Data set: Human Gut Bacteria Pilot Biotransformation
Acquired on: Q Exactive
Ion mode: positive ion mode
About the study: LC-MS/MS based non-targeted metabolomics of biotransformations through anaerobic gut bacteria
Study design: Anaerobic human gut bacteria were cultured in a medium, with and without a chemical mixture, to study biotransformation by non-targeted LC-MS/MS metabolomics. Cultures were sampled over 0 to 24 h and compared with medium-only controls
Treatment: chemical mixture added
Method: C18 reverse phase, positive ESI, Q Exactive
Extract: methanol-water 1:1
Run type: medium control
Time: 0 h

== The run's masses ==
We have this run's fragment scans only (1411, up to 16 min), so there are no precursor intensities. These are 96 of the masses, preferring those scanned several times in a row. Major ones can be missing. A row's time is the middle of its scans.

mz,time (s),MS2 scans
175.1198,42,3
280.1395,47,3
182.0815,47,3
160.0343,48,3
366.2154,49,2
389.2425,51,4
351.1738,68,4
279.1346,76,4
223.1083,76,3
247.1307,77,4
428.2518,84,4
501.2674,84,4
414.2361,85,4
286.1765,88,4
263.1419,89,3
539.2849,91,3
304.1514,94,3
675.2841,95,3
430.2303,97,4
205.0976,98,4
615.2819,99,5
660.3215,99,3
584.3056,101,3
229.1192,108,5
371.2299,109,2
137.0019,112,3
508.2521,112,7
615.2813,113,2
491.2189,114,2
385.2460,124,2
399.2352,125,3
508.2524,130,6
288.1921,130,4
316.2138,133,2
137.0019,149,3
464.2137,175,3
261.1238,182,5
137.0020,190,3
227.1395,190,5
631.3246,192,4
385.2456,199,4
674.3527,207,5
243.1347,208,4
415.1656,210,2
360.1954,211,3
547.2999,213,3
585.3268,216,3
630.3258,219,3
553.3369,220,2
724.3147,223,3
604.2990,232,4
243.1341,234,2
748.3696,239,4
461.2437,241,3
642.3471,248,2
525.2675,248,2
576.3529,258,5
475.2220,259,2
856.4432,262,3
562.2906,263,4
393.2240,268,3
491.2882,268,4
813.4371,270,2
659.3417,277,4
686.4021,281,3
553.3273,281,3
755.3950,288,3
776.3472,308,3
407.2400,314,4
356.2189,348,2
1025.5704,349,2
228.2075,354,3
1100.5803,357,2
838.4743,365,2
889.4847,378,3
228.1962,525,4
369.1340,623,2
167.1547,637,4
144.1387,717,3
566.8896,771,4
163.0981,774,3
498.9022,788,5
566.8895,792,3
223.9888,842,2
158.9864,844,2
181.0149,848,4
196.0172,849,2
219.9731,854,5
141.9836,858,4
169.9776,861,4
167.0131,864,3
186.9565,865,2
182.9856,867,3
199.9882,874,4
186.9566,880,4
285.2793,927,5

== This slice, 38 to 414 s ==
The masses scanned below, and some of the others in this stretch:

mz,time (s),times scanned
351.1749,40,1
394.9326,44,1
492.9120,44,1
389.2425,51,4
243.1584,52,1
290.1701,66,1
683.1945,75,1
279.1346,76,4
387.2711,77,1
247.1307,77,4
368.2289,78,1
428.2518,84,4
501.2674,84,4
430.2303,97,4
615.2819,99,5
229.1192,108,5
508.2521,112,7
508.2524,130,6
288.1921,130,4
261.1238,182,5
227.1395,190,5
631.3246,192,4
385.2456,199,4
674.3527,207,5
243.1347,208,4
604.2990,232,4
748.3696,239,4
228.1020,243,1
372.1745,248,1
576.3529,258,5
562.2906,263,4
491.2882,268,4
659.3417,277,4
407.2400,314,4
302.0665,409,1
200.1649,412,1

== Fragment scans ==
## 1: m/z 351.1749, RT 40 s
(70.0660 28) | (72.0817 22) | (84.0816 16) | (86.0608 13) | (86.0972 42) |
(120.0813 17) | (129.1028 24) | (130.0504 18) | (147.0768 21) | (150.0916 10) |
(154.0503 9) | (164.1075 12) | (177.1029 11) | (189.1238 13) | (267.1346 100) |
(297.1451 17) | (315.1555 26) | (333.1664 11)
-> Best ion formula, uncertain: C13H24N6NaO4+. This ion alone may not settle the call. (p = 0.64).
Fragment ions:
333.1664 C13H22N6NaO3+
189.1238 C8H17N2O3+
177.1029 C10H13N2O+
164.1075 C10H14NO+
154.0503 C7H8NO3+
150.0916 C9H12NO+
147.0768 C5H11N2O3+
130.0504 C5H8NO3+
129.1028 C6H13N2O+
120.0813 C8H10N+
86.0972 C5H12N+
86.0608 C4H8NO+
84.0816 C5H10N+
72.0817 C4H10N+
70.0660 C4H8N+

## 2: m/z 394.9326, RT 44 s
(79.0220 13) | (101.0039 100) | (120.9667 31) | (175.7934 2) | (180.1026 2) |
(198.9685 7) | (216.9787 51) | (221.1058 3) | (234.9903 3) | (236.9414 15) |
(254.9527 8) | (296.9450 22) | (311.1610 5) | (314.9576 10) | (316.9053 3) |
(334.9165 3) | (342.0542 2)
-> Likely inorganic or metal-containing ion. (p = 0.65)

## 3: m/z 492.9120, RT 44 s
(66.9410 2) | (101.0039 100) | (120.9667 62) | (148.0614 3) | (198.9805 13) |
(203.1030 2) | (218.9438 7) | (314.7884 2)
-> Tentative formulas, best first: C10H11ClNaO15S2+ 0.72. Top candidate: [M+Na]+ of C10H11ClO15S2. Assuming C10H11ClNaO15S2+: assigned ions: 198.9805 C8H4ClO4+, 120.9667 CH3ClNaO3+, 101.0039 C2H6NaOS+.

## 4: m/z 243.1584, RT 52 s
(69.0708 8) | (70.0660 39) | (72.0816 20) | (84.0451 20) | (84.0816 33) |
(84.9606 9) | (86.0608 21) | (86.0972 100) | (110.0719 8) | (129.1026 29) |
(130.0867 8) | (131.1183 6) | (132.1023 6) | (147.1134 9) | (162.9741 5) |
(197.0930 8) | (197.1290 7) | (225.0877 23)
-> By mass alone: 110.0719 C5H8N3+, 86.0972 C5H12N+, 84.0816 C5H10N+.

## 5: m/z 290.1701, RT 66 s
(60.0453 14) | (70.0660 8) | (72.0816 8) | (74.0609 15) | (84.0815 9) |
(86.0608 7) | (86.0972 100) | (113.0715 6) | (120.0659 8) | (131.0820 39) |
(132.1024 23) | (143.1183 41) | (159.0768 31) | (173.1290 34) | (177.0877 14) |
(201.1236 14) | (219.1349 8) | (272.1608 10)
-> Losses from the precursor: H2O to 272.1608. By mass alone: 173.1290 C8H17N2O2+, 159.0768 C6H11N2O3+, 143.1183 C7H15N2O+, 132.1024 C6H14NO2+, 131.0820 C5H11N2O2+, 120.0659 C4H10NO3+, 113.0715 C5H9N2O+, 86.0972 C5H12N+, 86.0608 C4H8NO+, 84.0815 C5H10N+.

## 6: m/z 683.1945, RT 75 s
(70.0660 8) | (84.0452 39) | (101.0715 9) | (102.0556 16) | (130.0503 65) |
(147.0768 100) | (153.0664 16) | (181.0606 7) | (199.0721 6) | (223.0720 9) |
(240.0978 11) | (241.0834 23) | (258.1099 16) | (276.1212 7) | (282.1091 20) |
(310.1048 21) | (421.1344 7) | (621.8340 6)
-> By mass alone: 153.0664 C7H9N2O2+, 147.0768 C5H11N2O3+, 130.0503 C5H8NO3+, 102.0556 C4H8NO2+, 101.0715 C4H9N2O+.

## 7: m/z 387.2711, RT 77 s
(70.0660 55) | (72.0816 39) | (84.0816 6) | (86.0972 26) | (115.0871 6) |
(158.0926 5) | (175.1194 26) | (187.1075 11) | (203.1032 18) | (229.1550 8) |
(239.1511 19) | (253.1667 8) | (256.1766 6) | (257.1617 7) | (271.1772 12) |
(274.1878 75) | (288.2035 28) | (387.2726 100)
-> C17H35N6O4+; most likely C17H34N6O4 as [M+H]+. No structure assigned. (p = 0.98). Class: Polypeptides.
Structure candidates for C17H34N6O4 [M+H]+, most likely first:
Val-Arg-Ile, CCC(C)C(NC(=O)C(CCCN=C(N)N)NC(=O)C(N)C(C)C)C(=O)O: 0.10
Val-Arg-Leu, CC(C)CC(NC(=O)C(CCCN=C(N)N)NC(=O)C(N)C(C)C)C(=O)O: 0.09
not listed: 0.81
Fragment ions:
387.2726 precursor
288.2035 C12H26N5O3+
274.1878 C11H24N5O3+
271.1772 C12H23N4O3+
257.1617 C11H21N4O3+
253.1667 C12H21N4O2+
239.1511 C11H19N4O2+
229.1550 C11H21N2O3+
203.1032 C8H15N2O4+
187.1075 C8H15N2O3+
175.1194 C6H15N4O2+
158.0926 C6H12N3O2+
115.0871 C5H11N2O+
86.0972 C5H12N+
84.0816 C5H10N+
72.0816 C4H10N+
70.0660 C4H8N+

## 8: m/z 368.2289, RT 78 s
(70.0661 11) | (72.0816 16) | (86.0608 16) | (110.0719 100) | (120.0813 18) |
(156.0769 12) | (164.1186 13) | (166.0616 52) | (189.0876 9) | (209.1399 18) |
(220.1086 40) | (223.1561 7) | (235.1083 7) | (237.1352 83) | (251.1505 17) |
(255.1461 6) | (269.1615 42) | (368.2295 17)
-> Tentatively CC(C)CC(NC(=O)C(Cc1cnc[nH]1)NC(=O)C(N)C(C)C)C(=O)O or a related isomer (C17H29N5O4, [M+H]+). (p = 0.52). Class: Polypeptides.
Structure candidates for C17H29N5O4 [M+H]+, most likely first:
CCC(C)C(NC(=O)C(Cc1cnc[nH]1)NC(=O)C(N)C(C)C)C(=O)O: 0.12
CC(C)CC(NC(=O)C(Cc1cnc[nH]1)NC(=O)C(N)C(C)C)C(=O)O: 0.12
not listed: 0.76
Fragment ions:
368.2295 precursor
269.1615 C12H21N4O3+
255.1461 C11H19N4O3+
251.1505 C12H19N4O2+
237.1352 C11H17N4O2+
235.1083 C12H15N2O3+
223.1561 C11H19N4O+
220.1086 C11H14N3O2+
209.1399 C10H17N4O+
189.0876 C7H13N2O4+
166.0616 C7H8N3O2+
164.1186 C9H14N3+
156.0769 C6H10N3O2+
120.0813 C8H10N+
110.0719 C5H8N3+
86.0608 C4H8NO+
72.0816 C4H10N+
70.0661 C4H8N+

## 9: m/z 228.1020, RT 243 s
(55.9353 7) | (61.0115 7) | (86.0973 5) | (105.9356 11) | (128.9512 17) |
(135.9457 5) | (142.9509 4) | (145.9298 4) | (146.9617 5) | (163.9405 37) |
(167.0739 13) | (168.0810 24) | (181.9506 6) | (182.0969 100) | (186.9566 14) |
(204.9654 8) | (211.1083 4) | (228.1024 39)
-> Losses from the precursor: CH2O2 to 182.0969, C2H4O2 to 168.0810.

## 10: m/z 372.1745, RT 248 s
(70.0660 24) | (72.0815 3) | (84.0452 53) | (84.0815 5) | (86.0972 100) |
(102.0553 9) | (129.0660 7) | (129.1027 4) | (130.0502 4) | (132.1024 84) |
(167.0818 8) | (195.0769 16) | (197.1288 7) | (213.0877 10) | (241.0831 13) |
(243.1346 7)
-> Tentative formulas, best first: C20H26N3O2S+ 0.47. By mass alone: 167.0818 C8H11N2O2+, 132.1024 C6H14NO2+, 129.0660 C5H9N2O2+, 102.0553 C4H8NO2+, 86.0972 C5H12N+, 84.0452 C4H6NO+.

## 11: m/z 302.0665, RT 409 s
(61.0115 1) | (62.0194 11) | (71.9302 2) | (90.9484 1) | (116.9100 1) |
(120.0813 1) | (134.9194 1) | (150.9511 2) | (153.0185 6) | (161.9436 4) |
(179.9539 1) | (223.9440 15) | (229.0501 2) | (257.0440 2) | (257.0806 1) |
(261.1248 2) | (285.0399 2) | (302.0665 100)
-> Best ion formula, uncertain: C15H12NO6+.

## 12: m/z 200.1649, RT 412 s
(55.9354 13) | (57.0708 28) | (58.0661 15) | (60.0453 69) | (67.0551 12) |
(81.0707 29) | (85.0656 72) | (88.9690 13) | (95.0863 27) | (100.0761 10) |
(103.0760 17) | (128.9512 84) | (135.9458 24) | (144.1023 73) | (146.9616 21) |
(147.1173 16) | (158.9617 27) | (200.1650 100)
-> The ion is C11H22NO2+. (p = 0.98).
Fragment ions:
200.1650 precursor
147.1173 C11H15+
144.1023 C7H14NO2+
103.0760 C5H11O2+
100.0761 C5H10NO+
95.0863 C7H11+
85.0656 C5H9O+
81.0707 C6H9+
67.0551 C5H7+
60.0453 C2H6NO+
58.0661 C3H8N+
57.0708 C4H9+

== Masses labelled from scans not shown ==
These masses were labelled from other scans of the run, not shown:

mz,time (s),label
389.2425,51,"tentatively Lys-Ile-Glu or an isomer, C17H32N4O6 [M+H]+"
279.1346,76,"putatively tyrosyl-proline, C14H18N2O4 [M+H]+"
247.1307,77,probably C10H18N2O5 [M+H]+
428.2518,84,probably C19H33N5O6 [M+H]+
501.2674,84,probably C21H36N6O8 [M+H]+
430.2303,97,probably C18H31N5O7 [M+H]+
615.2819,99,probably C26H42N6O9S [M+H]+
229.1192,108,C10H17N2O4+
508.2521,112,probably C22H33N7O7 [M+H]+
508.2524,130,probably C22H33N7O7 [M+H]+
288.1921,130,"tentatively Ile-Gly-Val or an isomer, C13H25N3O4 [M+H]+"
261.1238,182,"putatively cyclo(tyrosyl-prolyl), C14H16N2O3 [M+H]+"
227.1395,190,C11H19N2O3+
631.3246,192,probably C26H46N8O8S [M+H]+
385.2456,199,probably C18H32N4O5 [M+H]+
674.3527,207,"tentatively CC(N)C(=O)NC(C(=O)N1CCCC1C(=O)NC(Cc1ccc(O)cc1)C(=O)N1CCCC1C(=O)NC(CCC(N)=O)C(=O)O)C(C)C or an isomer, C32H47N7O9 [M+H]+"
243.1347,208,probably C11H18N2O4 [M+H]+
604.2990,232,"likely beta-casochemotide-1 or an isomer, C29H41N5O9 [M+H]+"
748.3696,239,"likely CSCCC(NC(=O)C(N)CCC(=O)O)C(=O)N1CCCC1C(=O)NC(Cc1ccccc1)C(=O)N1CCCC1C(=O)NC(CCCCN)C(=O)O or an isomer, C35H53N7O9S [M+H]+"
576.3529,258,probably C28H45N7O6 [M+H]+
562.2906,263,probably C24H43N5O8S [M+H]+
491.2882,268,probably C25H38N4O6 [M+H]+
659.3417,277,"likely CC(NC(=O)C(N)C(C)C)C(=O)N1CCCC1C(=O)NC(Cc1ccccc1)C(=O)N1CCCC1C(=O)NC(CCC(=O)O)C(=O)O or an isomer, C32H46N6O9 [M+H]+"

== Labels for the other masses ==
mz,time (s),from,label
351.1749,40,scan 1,tentatively C13H24N6NaO4+
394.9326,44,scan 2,probably an inorganic or metal-containing ion
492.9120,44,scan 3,no label
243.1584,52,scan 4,no label
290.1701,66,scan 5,no label
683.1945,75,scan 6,no label
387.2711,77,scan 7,probably C17H34N6O4 [M+H]+
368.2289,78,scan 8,"tentatively CC(C)CC(NC(=O)C(Cc1cnc[nH]1)NC(=O)C(N)C(C)C)C(=O)O or an isomer, C17H29N5O4 [M+H]+"
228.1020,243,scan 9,no label
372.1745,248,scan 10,no label
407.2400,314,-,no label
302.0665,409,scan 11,tentatively C15H12NO6+
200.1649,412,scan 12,C11H22NO2+